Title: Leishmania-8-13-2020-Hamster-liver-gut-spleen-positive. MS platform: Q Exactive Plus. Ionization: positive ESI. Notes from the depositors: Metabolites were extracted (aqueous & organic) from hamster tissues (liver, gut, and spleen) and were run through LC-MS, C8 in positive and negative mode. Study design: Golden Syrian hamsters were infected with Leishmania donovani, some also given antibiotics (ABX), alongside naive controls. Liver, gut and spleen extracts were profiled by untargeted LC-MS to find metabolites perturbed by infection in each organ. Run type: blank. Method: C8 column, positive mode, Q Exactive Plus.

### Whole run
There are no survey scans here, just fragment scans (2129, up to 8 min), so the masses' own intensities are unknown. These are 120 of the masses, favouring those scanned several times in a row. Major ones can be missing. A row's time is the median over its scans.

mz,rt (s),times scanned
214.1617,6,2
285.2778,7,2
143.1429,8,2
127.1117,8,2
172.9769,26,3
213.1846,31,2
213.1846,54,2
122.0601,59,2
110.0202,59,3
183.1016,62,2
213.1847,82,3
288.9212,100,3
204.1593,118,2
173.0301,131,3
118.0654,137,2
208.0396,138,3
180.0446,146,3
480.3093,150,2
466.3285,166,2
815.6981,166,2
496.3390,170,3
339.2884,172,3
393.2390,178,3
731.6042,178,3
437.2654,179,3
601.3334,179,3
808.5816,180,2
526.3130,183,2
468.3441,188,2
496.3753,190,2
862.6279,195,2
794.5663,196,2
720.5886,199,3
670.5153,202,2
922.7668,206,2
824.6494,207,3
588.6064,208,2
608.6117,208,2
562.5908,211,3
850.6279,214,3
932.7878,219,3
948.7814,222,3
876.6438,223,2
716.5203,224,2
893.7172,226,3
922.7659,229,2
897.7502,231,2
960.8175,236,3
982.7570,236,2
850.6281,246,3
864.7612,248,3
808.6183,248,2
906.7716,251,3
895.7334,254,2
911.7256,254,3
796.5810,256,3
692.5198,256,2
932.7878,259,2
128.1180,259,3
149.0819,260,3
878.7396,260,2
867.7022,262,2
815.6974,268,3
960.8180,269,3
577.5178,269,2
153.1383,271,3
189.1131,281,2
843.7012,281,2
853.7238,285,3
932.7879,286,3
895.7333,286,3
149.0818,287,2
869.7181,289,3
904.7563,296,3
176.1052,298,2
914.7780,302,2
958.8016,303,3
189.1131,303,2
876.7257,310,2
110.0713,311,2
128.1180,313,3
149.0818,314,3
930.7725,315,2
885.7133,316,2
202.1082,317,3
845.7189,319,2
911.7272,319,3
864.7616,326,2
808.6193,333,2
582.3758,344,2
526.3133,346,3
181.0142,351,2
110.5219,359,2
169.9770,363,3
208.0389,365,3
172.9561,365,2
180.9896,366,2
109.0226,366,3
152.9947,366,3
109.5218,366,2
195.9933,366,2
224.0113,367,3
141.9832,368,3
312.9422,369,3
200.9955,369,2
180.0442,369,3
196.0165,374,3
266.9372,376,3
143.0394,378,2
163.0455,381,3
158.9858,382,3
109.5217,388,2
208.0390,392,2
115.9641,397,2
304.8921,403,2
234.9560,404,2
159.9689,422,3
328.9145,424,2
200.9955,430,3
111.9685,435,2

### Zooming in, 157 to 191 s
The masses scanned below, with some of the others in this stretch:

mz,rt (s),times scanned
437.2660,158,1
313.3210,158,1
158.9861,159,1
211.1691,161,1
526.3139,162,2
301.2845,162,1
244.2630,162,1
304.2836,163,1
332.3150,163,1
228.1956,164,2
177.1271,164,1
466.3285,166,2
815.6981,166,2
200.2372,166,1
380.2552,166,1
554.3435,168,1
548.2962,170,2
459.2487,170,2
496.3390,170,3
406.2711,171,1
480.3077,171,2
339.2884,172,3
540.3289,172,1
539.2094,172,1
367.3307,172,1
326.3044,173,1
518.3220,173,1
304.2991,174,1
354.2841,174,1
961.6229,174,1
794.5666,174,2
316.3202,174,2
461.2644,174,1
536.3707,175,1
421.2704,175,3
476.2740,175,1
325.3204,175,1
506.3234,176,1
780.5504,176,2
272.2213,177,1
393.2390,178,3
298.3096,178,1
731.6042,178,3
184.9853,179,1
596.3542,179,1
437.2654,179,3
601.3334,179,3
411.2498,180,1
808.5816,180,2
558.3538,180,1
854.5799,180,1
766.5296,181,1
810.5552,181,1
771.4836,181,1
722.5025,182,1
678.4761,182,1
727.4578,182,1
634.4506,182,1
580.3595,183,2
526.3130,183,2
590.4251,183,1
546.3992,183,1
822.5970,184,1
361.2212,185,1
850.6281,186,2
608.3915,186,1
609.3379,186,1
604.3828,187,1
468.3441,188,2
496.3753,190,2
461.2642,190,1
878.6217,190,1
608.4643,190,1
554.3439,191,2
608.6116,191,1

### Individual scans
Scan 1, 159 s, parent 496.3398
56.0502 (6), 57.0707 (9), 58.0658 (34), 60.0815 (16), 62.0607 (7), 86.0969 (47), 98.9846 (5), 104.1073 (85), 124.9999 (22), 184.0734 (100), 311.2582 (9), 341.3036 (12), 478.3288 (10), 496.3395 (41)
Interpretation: [M+H]+ of LPC 16:0, C24H50NO7P (rule-based lipid annotation).
Peak formulas, by exact mass: 56.0502 C3H6N+; 57.0707 C4H9+; 58.0658 C3H8N+; 60.0815 C3H10N+; 62.0607 C2H8NO+; 86.0969 C5H12N+; 98.9846 H4O4P+; 104.1073 C5H14NO+; 124.9999 C2H6O4P+; 184.0734 C5H15NO4P+; 311.2582 C19H35O3+; 478.3288 C24H49NO6P+ (loss of H2O); 496.3395 C24H51NO7P+ precursor

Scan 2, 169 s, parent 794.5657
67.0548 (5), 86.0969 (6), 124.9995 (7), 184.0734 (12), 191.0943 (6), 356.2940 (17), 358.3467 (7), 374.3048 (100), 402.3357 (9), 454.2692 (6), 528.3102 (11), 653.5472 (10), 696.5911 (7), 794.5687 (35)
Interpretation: Ion formula probably C45H81NO8P+. The call may need more than this one scan. Confidence 0.63.
Peak formulas, by exact mass: 67.0548 C5H7+; 86.0969 C5H12N+; 124.9995 C2H6O4P+; 184.0734 C5H15NO4P+; 358.3467 C25H44N+; 528.3102 C27H47NO7P+; 794.5687 C45H81NO8P+ precursor

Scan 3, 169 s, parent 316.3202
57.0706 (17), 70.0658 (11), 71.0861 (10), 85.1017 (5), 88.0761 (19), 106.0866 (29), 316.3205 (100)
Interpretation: Ion formula C19H42NO2+; adduct and structure open. Confidence 1.00.
Peak formulas, by exact mass: 57.0706 C4H9+; 71.0861 C5H11+; 85.1017 C6H13+; 316.3205 C19H42NO2+ precursor

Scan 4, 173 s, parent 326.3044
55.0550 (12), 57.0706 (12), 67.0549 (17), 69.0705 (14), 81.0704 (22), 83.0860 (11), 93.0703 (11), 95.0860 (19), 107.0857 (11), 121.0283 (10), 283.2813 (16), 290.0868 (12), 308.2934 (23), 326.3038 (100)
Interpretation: Low-mass fragments fit 107.0857 C8H11+, 95.0860 C7H11+, 93.0703 C7H9+, 83.0860 C6H11+, 81.0704 C6H9+, 69.0705 C5H9+, 67.0549 C5H7+, 57.0706 C4H9+, 55.0550 C4H7+.

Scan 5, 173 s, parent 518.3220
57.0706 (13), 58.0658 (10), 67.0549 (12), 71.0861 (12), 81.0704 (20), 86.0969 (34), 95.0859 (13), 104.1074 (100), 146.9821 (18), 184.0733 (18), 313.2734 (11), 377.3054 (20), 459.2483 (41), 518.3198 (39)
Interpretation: This mass peaks at the same time as that of scan 1, and together they fit one molecule, C24H50NO7P, as [M+H]+ there and [M+Na]+ here. Going by this scan only: Ion formula C26H49NO7P+; adduct and structure open. Confidence 0.96. Likely class: Glycerophospholipids. A better scan would help confirm this.
Peak formulas, by exact mass: 57.0706 C4H9+; 58.0658 C3H8N+; 67.0549 C5H7+; 71.0861 C5H11+; 81.0704 C6H9+; 86.0969 C5H12N+; 95.0859 C7H11+; 104.1074 C5H14NO+; 184.0733 C5H15NO4P+; 313.2734 C19H37O3+; 377.3054 C24H41O3+; 518.3198 C26H49NO7P+ precursor

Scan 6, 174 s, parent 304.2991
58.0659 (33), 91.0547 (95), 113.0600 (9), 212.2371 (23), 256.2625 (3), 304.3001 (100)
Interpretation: Benzododecinium, CCCCCCCCCCCC[N+](C)(C)Cc1ccccc1 or a close isomer (C21H38N, [M]+). Confidence 0.96. Likely class: Benzene and substituted derivatives.
Peak formulas, by exact mass: 58.0659 C3H8N+; 91.0547 C7H7+; 212.2371 C14H30N+ (loss of C7H8); 304.3001 C21H38N+ precursor

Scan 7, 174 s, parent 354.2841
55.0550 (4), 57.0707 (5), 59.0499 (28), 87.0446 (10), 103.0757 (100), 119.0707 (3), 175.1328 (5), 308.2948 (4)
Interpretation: Likely formula C17H36O6 ([M+NH4]+, ion C17H40NO6+). Confidence 0.95. Likely class: Organooxygen compounds.
Possible structures for C17H36O6 [M+NH4]+ (probability): CCCCOCCOCCOCOCCOCCOCCCC 0.42; not listed 0.58
Peak formulas, by exact mass: 57.0707 C4H9+; 59.0499 C3H7O+; 87.0446 C4H7O2+; 103.0757 C5H11O2+; 175.1328 C9H19O3+

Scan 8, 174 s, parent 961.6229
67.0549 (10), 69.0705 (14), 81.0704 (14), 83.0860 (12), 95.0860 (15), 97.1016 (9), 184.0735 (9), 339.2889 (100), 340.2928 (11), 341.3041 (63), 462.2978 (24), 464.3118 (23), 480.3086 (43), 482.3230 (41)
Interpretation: Ion formula probably C54H89O14+. Confidence 0.55.
Peak formulas, by exact mass: 67.0549 C5H7+; 69.0705 C5H9+; 81.0704 C6H9+; 83.0860 C6H11+; 95.0860 C7H11+; 97.1016 C7H13+; 339.2889 C21H39O3+; 462.2978 C27H42O6+•; 480.3086 C27H44O7+•

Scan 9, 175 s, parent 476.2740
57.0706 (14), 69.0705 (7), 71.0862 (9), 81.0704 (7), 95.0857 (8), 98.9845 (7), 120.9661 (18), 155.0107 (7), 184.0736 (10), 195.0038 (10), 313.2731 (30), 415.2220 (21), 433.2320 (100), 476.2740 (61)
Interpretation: [M+Na]+ of C21H44NO7P. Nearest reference: LPE 16:0; the fit is partial. (lysophosphatidylethanolamine).
Peak formulas, by exact mass: 57.0706 C4H9+; 69.0705 C5H9+; 71.0862 C5H11+; 81.0704 C6H9+; 95.0857 C7H11+; 195.0038 C3H9NaO6P+; 415.2220 C19H37NaO6P+ (loss of C2H7NO); 433.2320 C19H39NaO7P+ (loss of C2H5N); 476.2740 C21H44NNaO7P+ precursor

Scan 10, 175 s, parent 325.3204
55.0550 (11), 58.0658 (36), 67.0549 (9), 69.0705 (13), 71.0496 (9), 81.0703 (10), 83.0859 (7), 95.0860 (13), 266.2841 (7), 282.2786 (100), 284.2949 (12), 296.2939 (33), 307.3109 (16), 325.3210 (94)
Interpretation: Likely formula C20H40N2O ([M+H]+, ion C20H41N2O+).

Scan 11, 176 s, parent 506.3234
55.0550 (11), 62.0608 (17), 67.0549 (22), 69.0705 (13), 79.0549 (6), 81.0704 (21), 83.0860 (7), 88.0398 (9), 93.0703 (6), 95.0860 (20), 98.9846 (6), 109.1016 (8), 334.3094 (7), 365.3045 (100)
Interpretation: LPE 20:2, C25H48NO7P, [M+H]+; lysophosphatidylethanolamine by its class-specific fragments.
Peak formulas, by exact mass: 55.0550 C4H7+; 62.0608 C2H8NO+; 67.0549 C5H7+; 69.0705 C5H9+; 79.0549 C6H7+; 81.0704 C6H9+; 83.0860 C6H11+; 88.0398 C3H6NO2+; 93.0703 C7H9+; 95.0860 C7H11+; 98.9846 H4O4P+; 109.1016 C8H13+; 365.3045 C23H41O3+

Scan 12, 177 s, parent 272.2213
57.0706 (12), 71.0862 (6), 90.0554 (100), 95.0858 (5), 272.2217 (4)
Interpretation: Likely formula C15H29NO3 ([M+H]+, ion C15H30NO3+). Confidence 0.97. Likely class: Carboxylic acids and derivatives.
Peak formulas, by exact mass: 57.0706 C4H9+; 71.0862 C5H11+; 90.0554 C3H8NO2+; 95.0858 C7H11+; 272.2217 C15H30NO3+ precursor

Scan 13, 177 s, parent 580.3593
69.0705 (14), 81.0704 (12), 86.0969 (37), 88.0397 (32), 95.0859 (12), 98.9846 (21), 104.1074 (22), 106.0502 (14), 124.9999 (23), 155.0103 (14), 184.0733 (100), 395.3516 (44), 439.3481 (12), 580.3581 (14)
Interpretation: Ion formula C28H55NO9P+; adduct and structure open. Confidence 1.00. Likely class: Glycerophospholipids.
Peak formulas, by exact mass: 69.0705 C5H9+; 81.0704 C6H9+; 86.0969 C5H12N+; 88.0397 C3H6NO2+; 95.0859 C7H11+; 98.9846 H4O4P+; 104.1074 C5H14NO+; 106.0502 C3H8NO3+; 124.9999 C2H6O4P+; 155.0103 C3H8O5P+; 184.0733 C5H15NO4P+; 395.3516 C25H47O3+; 580.3581 C28H55NO9P+ precursor

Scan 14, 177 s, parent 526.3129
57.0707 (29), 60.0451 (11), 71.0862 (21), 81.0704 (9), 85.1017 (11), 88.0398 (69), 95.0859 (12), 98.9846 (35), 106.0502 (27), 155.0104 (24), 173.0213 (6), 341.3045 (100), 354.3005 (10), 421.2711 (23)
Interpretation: Ion formula C24H49NO9P+; adduct and structure open. Confidence 1.00. Likely class: Glycerophospholipids.
Peak formulas, by exact mass: 57.0707 C4H9+; 60.0451 C2H6NO+; 71.0862 C5H11+; 81.0704 C6H9+; 85.1017 C6H13+; 88.0398 C3H6NO2+; 95.0859 C7H11+; 98.9846 H4O4P+; 106.0502 C3H8NO3+; 155.0104 C3H8O5P+; 173.0213 C3H10O6P+; 354.3005 C21H40NO3+; 421.2711 C21H42O6P+

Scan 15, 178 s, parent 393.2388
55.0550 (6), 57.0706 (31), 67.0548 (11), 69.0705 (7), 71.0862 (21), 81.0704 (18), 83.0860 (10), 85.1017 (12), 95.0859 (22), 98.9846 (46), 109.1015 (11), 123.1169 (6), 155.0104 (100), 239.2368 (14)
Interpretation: Ion formula C19H38O6P+; adduct and structure open. Confidence 1.00. Likely class: Glycerophospholipids.
Peak formulas, by exact mass: 55.0550 C4H7+; 57.0706 C4H9+; 67.0548 C5H7+; 69.0705 C5H9+; 71.0862 C5H11+; 81.0704 C6H9+; 83.0860 C6H11+; 85.1017 C6H13+; 95.0859 C7H11+; 98.9846 H4O4P+; 109.1015 C8H13+; 123.1169 C9H15+; 155.0104 C3H8O5P+; 239.2368 C16H31O+

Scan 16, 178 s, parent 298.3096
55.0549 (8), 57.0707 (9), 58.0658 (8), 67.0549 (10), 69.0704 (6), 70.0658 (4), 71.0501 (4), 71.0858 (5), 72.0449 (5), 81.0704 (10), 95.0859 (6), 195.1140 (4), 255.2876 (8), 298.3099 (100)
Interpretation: Ion formula C19H40NO+; adduct and structure open. Confidence 0.96.
Peak formulas, by exact mass: 55.0549 C4H7+; 57.0707 C4H9+; 58.0658 C3H8N+; 67.0549 C5H7+; 69.0704 C5H9+; 70.0658 C4H8N+; 71.0501 C4H7O+; 71.0858 C5H11+; 72.0449 C3H6NO+; 81.0704 C6H9+; 95.0859 C7H11+; 298.3099 C19H40NO+ precursor

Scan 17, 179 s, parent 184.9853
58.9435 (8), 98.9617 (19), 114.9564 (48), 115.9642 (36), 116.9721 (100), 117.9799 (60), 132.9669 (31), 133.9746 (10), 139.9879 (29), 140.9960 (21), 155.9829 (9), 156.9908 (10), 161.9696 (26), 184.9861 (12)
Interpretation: Reads as inorganic or metal-containing ion. Confidence 0.80.

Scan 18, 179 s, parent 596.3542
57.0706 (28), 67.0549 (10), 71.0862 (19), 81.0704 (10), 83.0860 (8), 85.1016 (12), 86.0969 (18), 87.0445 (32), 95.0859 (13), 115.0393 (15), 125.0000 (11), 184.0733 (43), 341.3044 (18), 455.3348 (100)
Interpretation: Ion formula C28H55NO10P+; adduct and structure open. Confidence 1.00. Likely class: Glycerophospholipids.
Peak formulas, by exact mass: 57.0706 C4H9+; 67.0549 C5H7+; 71.0862 C5H11+; 81.0704 C6H9+; 83.0860 C6H11+; 85.1016 C6H13+; 86.0969 C5H12N+; 87.0445 C4H7O2+; 95.0859 C7H11+; 115.0393 C5H7O3+; 125.0000 C2H6O4P+; 184.0733 C5H15NO4P+

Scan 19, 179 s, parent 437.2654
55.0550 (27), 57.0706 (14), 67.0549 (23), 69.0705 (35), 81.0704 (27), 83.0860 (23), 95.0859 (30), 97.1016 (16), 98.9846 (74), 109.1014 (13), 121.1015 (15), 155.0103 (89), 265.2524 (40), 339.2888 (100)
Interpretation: Ion formula C21H42O7P+; adduct and structure open. Confidence 1.00. Likely class: Glycerophospholipids.
Peak formulas, by exact mass: 55.0550 C4H7+; 57.0706 C4H9+; 67.0549 C5H7+; 69.0705 C5H9+; 81.0704 C6H9+; 83.0860 C6H11+; 95.0859 C7H11+; 97.1016 C7H13+; 98.9846 H4O4P+; 109.1014 C8H13+; 121.1015 C9H13+; 155.0103 C3H8O5P+; 265.2524 C18H33O+

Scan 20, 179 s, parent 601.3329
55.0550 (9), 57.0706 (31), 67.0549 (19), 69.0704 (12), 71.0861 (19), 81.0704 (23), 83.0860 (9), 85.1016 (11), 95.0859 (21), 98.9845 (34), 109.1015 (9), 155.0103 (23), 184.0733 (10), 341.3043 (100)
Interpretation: Ion formula C27H54O12P+; adduct and structure open. Confidence 0.99. Likely class: Glycerophospholipids.
Peak formulas, by exact mass: 55.0550 C4H7+; 57.0706 C4H9+; 67.0549 C5H7+; 69.0704 C5H9+; 71.0861 C5H11+; 81.0704 C6H9+; 83.0860 C6H11+; 85.1016 C6H13+; 95.0859 C7H11+; 98.9845 H4O4P+; 109.1015 C8H13+; 155.0103 C3H8O5P+

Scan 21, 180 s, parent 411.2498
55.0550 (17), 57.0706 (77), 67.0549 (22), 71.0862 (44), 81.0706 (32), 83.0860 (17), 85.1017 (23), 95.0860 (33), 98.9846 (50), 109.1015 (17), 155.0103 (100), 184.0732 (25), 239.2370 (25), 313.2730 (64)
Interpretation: Likely the lipid LPA 16:0 (C19H39O7P, [M+H]+). Confidence 0.80.
Peak formulas, by exact mass: 55.0550 C4H7+; 57.0706 C4H9+; 67.0549 C5H7+; 71.0862 C5H11+; 81.0706 C6H9+; 83.0860 C6H11+; 85.1017 C6H13+; 95.0860 C7H11+; 98.9846 H4O4P+; 109.1015 C8H13+; 155.0103 C3H8O5P+; 239.2370 C16H31O+

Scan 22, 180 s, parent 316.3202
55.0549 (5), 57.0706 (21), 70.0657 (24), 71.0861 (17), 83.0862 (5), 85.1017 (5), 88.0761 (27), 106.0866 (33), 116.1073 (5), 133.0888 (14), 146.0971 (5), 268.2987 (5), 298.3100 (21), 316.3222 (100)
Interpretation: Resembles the [M+H]+ spectrum of 2,2'-(Tetradecylimino)diethanol (CCCCCCCCCCCCCCN(CCO)CCO, m/z 302.3054); the precursor differs by +CH2. So [M+H]+ of C19H41NO2. Probably one more CH2 (methylated form or homolog); the site is not known. Treat the relationship as a lead only.
Peak formulas, by exact mass: 55.0549 C4H7+; 57.0706 C4H9+; 70.0657 C4H8N+; 71.0861 C5H11+; 83.0862 C6H11+; 85.1017 C6H13+; 88.0761 C4H10NO+; 106.0866 C4H12NO2+; 116.1073 C6H14NO+; 316.3222 C19H42NO2+ precursor

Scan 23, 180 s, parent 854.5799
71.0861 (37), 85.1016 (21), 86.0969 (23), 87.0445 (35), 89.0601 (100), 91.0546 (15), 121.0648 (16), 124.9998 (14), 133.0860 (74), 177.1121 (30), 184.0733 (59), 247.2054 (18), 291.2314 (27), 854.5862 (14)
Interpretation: Low-mass fragments fit 91.0546 C7H7+, 89.0601 C4H9O2+, 87.0445 C4H7O2+, 86.0969 C5H12N+, 85.1016 C6H13+, 71.0861 C5H11+. Possible markers: 89.0601 (polyethylene glycol unit).

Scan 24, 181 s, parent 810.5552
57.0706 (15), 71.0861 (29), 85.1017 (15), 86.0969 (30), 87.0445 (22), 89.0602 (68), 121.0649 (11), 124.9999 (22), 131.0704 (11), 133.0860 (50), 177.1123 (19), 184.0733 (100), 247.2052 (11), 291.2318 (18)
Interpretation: Low-mass fragments fit 89.0602 C4H9O2+, 87.0445 C4H7O2+, 86.0969 C5H12N+, 85.1017 C6H13+, 71.0861 C5H11+, 57.0706 C4H9+. Possible markers: 89.0602 (polyethylene glycol unit).

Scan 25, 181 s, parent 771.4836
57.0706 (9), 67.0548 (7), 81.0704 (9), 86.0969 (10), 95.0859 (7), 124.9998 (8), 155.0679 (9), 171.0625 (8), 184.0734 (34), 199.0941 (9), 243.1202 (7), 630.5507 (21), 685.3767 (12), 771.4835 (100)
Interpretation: Low-mass fragments fit 95.0859 C7H11+, 86.0969 C5H12N+, 81.0704 C6H9+, 67.0548 C5H7+, 57.0706 C4H9+.

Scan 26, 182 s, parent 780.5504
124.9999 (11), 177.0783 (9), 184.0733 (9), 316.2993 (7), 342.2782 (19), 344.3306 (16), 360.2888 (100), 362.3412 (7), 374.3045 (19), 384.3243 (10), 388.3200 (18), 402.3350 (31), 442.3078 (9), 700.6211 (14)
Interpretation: Ion formula probably C42H80NNaO8P+. A better scan would help confirm this. Confidence 0.65.
Peak formulas, by exact mass: 316.2993 C20H39NNa+; 342.2782 C21H37NNaO+; 344.3306 C22H43NNa+; 360.2888 C21H39NNaO2+; 374.3045 C22H41NNaO2+; 384.3243 C24H43NNaO+; 388.3200 C23H43NNaO2+; 402.3350 C24H45NNaO2+

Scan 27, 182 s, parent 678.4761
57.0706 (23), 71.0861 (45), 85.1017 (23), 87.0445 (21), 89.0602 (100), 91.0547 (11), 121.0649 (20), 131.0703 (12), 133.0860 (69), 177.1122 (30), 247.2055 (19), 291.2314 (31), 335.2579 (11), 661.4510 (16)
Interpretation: Tentatively CCCCCCCCCc1ccc(OCCOCCOCCOCCOCCOCCOCCOCCOCCOCCO)cc1 or a related isomer (C35H64O11, [M+NH4]+). Confidence 0.52.
Possible structures for C35H64O11 [M+NH4]+ (probability): CCCCCCCCCc1ccc(OCCOCCOCCOCCOCCOCCOCCOCCOCCOCCO)cc1 0.17; CCCCCCC(C)(C)c1ccc(OCCOCCOCCOCCOCCOCCOCCOCCOCCOCCO)cc1 0.14; CC(C)CC(C)CC(C)c1ccc(OCCOCCOCCOCCOCCOCCOCCOCCOCCOCCO)cc1 0.06; not listed 0.63
Peak formulas, by exact mass: 57.0706 C4H9+; 71.0861 C5H11+; 85.1017 C6H13+; 87.0445 C4H7O2+; 89.0602 C4H9O2+; 91.0547 C7H7+; 121.0649 C8H9O+; 131.0703 C6H11O3+; 133.0860 C6H13O3+; 177.1122 C8H17O4+; 247.2055 C17H27O+; 291.2314 C19H31O2+; 335.2579 C21H35O3+

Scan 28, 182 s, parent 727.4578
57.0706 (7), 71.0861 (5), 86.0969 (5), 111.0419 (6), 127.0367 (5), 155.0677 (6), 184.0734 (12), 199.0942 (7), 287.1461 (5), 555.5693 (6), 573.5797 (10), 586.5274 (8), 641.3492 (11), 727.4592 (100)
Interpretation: Low-mass fragments fit 86.0969 C5H12N+, 71.0861 C5H11+, 57.0706 C4H9+.

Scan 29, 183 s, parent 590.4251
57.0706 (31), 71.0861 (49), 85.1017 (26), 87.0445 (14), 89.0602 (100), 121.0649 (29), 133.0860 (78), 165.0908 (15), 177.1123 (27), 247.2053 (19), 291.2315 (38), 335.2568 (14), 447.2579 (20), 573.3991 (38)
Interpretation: Tentatively CCCCCCCCCc1ccc(OCCOCCOCCOCCOCCOCCOCCOCCO)cc1 or a related isomer (C31H56O9, [M+NH4]+). Confidence 0.51.
Possible structures for C31H56O9 [M+NH4]+ (probability): CCCCCCCCCc1ccc(OCCOCCOCCOCCOCCOCCOCCOCCO)cc1 0.30; CCCCCCC(C)(C)c1ccc(OCCOCCOCCOCCOCCOCCOCCOCCO)cc1 0.15; CCC(C)CCC(CC)c1ccc(OCCOCCOCCOCCOCCOCCOCCOCCO)cc1 0.03; not listed 0.52
Peak formulas, by exact mass: 57.0706 C4H9+; 71.0861 C5H11+; 85.1017 C6H13+; 87.0445 C4H7O2+; 121.0649 C8H9O+; 165.0908 C10H13O2+; 247.2053 C17H27O+; 291.2315 C19H31O2+; 573.3991 C31H57O9+ (loss of NH3)

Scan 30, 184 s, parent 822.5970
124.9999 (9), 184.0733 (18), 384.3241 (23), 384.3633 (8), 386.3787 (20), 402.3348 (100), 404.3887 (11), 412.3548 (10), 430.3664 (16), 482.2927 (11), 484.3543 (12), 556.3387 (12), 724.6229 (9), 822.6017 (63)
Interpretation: Ion formula probably C45H86NNaO8P+.
Peak formulas, by exact mass: 384.3241 C24H43NNaO+; 402.3348 C24H45NNaO2+; 412.3548 C26H47NNaO+; 430.3664 C26H49NNaO2+; 556.3387 C27H52NNaO7P+; 724.6229 C45H83NNaO4+ (loss of H3PO4); 822.6017 C45H86NNaO8P+ precursor

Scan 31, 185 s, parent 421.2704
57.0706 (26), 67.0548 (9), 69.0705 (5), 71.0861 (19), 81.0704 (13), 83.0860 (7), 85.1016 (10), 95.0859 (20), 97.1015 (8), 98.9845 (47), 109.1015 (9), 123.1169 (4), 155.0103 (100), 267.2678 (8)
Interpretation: Ion formula probably C21H42O6P+. Confidence 0.74. Likely class: Glycerophospholipids.
Possible structures for C21H41O6P [M+H]+ (probability): CPA(18:0/0:0), CCCCCCCCCCCCCCCCCC(=O)OCC1COP(=O)(O)O1 0.41; not listed 0.59
Peak formulas, by exact mass: 57.0706 C4H9+; 67.0548 C5H7+; 69.0705 C5H9+; 71.0861 C5H11+; 81.0704 C6H9+; 83.0860 C6H11+; 85.1016 C6H13+; 95.0859 C7H11+; 97.1015 C7H13+; 98.9845 H4O4P+; 109.1015 C8H13+; 123.1169 C9H15+; 155.0103 C3H8O5P+

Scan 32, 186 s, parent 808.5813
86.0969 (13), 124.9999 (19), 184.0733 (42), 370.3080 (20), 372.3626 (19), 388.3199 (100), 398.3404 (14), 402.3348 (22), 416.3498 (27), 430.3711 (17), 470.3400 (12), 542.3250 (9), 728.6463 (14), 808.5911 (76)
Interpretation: Tentatively the lipid PC 38:5 (C46H82NO8P, [M+H]+). Confidence 0.51.
Peak formulas, by exact mass: 86.0969 C5H12N+; 124.9999 C2H6O4P+; 184.0733 C5H15NO4P+; 372.3626 C26H46N+; 430.3711 C28H48NO2+; 470.3400 C26H49NO4P+; 542.3250 C28H49NO7P+; 808.5911 C46H83NO8P+ precursor

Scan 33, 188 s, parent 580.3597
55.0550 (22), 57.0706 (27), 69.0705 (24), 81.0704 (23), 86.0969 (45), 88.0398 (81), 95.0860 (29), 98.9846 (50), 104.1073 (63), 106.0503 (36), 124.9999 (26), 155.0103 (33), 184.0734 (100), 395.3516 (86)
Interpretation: Ion formula C28H55NO9P+; adduct and structure open. Confidence 1.00. Likely class: Glycerophospholipids.
Peak formulas, by exact mass: 55.0550 C4H7+; 57.0706 C4H9+; 69.0705 C5H9+; 81.0704 C6H9+; 86.0969 C5H12N+; 88.0398 C3H6NO2+; 95.0860 C7H11+; 98.9846 H4O4P+; 104.1073 C5H14NO+; 106.0503 C3H8NO3+; 124.9999 C2H6O4P+; 155.0103 C3H8O5P+; 184.0734 C5H15NO4P+; 395.3516 C25H47O3+

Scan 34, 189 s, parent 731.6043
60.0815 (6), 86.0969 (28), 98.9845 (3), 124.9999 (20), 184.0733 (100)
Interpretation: Lipid: SM 36:1;O2 (C41H83N2O6P, [M+H]+).
Peak formulas, by exact mass: 60.0815 C3H10N+; 86.0969 C5H12N+; 124.9999 C2H6O4P+; 184.0733 C5H15NO4P+

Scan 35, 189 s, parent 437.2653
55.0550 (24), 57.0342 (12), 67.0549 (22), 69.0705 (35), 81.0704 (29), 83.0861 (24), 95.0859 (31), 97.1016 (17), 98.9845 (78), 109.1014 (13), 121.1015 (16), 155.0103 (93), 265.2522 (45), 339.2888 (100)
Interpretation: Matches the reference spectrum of LPA 18:1: C21H41O7P, ion [M+H]+. (lysophosphatidic acid).
Peak formulas, by exact mass: 81.0704 C6H9+; 83.0861 C6H11+; 95.0859 C7H11+; 97.1016 C7H13+; 98.9845 H4O4P+; 109.1014 C8H13+; 121.1015 C9H13+; 155.0103 C3H8O5P+

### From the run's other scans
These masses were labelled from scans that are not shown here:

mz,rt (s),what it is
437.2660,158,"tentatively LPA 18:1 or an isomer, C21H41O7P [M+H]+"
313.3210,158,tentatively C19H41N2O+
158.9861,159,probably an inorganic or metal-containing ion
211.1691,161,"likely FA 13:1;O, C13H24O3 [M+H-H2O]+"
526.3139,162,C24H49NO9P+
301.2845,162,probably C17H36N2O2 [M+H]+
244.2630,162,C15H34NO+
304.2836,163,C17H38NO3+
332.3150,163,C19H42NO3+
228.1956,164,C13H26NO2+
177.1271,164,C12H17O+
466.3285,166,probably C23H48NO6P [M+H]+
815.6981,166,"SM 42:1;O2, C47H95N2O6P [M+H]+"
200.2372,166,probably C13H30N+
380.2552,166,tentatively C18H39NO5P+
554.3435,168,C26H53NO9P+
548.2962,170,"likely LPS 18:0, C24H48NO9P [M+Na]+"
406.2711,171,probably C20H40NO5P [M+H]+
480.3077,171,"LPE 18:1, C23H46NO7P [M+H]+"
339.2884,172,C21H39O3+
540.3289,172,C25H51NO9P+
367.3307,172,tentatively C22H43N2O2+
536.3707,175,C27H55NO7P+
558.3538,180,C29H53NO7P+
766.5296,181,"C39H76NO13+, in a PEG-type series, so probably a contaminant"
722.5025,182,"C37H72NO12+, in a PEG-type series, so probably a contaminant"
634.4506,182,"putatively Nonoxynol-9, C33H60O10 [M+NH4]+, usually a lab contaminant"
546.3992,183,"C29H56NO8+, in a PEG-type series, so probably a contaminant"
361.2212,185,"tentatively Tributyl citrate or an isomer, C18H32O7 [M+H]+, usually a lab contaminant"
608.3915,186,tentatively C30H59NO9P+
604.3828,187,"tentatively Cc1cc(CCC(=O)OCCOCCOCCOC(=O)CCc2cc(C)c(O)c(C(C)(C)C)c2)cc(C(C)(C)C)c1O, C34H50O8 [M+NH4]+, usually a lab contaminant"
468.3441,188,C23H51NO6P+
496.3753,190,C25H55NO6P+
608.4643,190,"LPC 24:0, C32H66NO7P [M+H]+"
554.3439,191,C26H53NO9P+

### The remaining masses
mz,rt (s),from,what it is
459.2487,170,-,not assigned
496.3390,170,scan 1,"LPC 16:0, C24H50NO7P [M+H]+"
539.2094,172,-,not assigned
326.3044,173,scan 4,not assigned
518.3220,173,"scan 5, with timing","probably C26H49NO7P+, though it may just be [M+Na]+ of the molecule that gives 496.3390 (LPC 16:0)"
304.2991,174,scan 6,"Benzododecinium or an isomer, C21H38N [M]+, usually a lab contaminant"
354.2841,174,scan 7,probably C17H36O6 [M+NH4]+
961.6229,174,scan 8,tentatively C54H89O14+
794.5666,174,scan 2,tentatively C45H81NO8P+
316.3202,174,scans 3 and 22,probably C19H41NO2 [M+H]+
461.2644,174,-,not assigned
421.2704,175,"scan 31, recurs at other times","tentatively C21H42O6P+ (perhaps background, or a peak's tail)"
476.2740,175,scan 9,"tentatively LPE 16:0 or an isomer, C21H44NO7P [M+Na]+"
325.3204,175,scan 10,probably C20H40N2O [M+H]+
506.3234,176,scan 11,"LPE 20:2, C25H48NO7P [M+H]+"
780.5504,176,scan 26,tentatively C42H80NNaO8P+
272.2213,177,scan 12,probably C15H29NO3 [M+H]+
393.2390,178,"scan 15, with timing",probably [M+H-H2O]+ of the molecule that gives 411.2498 (likely LPA 16:0)
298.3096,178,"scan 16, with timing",probably [M+H-H2O]+ of the molecule that gives 316.3202 (C19H41NO2)
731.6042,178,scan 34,"SM 36:1;O2, C41H83N2O6P [M+H]+"
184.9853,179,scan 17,probably an inorganic or metal-containing ion
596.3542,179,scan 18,C28H55NO10P+
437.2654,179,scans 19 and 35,"putatively LPA 18:1, C21H41O7P [M+H]+"
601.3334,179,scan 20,C27H54O12P+
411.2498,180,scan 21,"likely LPA 16:0, C19H39O7P [M+H]+"
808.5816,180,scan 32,"tentatively PC 38:5, C46H82NO8P [M+H]+"
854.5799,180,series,"likely an ethoxylated polymer, one of a series with steps of C2H4O"
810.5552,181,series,"likely an ethoxylated polymer, one of a series with steps of C2H4O"
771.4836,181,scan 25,not assigned
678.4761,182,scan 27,"tentatively CCCCCCCCCc1ccc(OCCOCCOCCOCCOCCOCCOCCOCCOCCOCCO)cc1 or an isomer, C35H64O11 [M+NH4]+, usually a lab contaminant"
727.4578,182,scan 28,not assigned
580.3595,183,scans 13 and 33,C28H55NO9P+
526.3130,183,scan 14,C24H49NO9P+
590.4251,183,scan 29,"tentatively CCCCCCCCCc1ccc(OCCOCCOCCOCCOCCOCCOCCOCCO)cc1 or an isomer, C31H56O9 [M+NH4]+, usually a lab contaminant"
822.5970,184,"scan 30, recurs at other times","tentatively C45H86NNaO8P+ (perhaps background, or a peak's tail)"
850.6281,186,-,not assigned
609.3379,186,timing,"probably [M+Na]+ of the molecule that gives 604.3828 (C34H50O8), usually a lab contaminant"
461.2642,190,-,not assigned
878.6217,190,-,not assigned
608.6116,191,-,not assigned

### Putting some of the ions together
- At 174 s, 2 masses probably come from one molecule, C19H41NO2: 316.3202 [M+H]+ and 298.3096 [M+H-H2O]+.
- At 180 s, 2 masses probably come from one molecule, likely LPA 16:0 (C19H39O7P): 411.2498 [M+H]+ and 393.2390 [M+H-H2O]+.
- At 187 s, 2 masses probably come from one molecule, tentatively Cc1cc(CCC(=O)OCCOCCOCCOC(=O)CCc2cc(C)c(O)c(C(C)(C)C)c2)cc(C(C)(C)C)c1O (C34H50O8), usually a lab contaminant: 604.3828 [M+NH4]+ and 609.3379 [M+Na]+.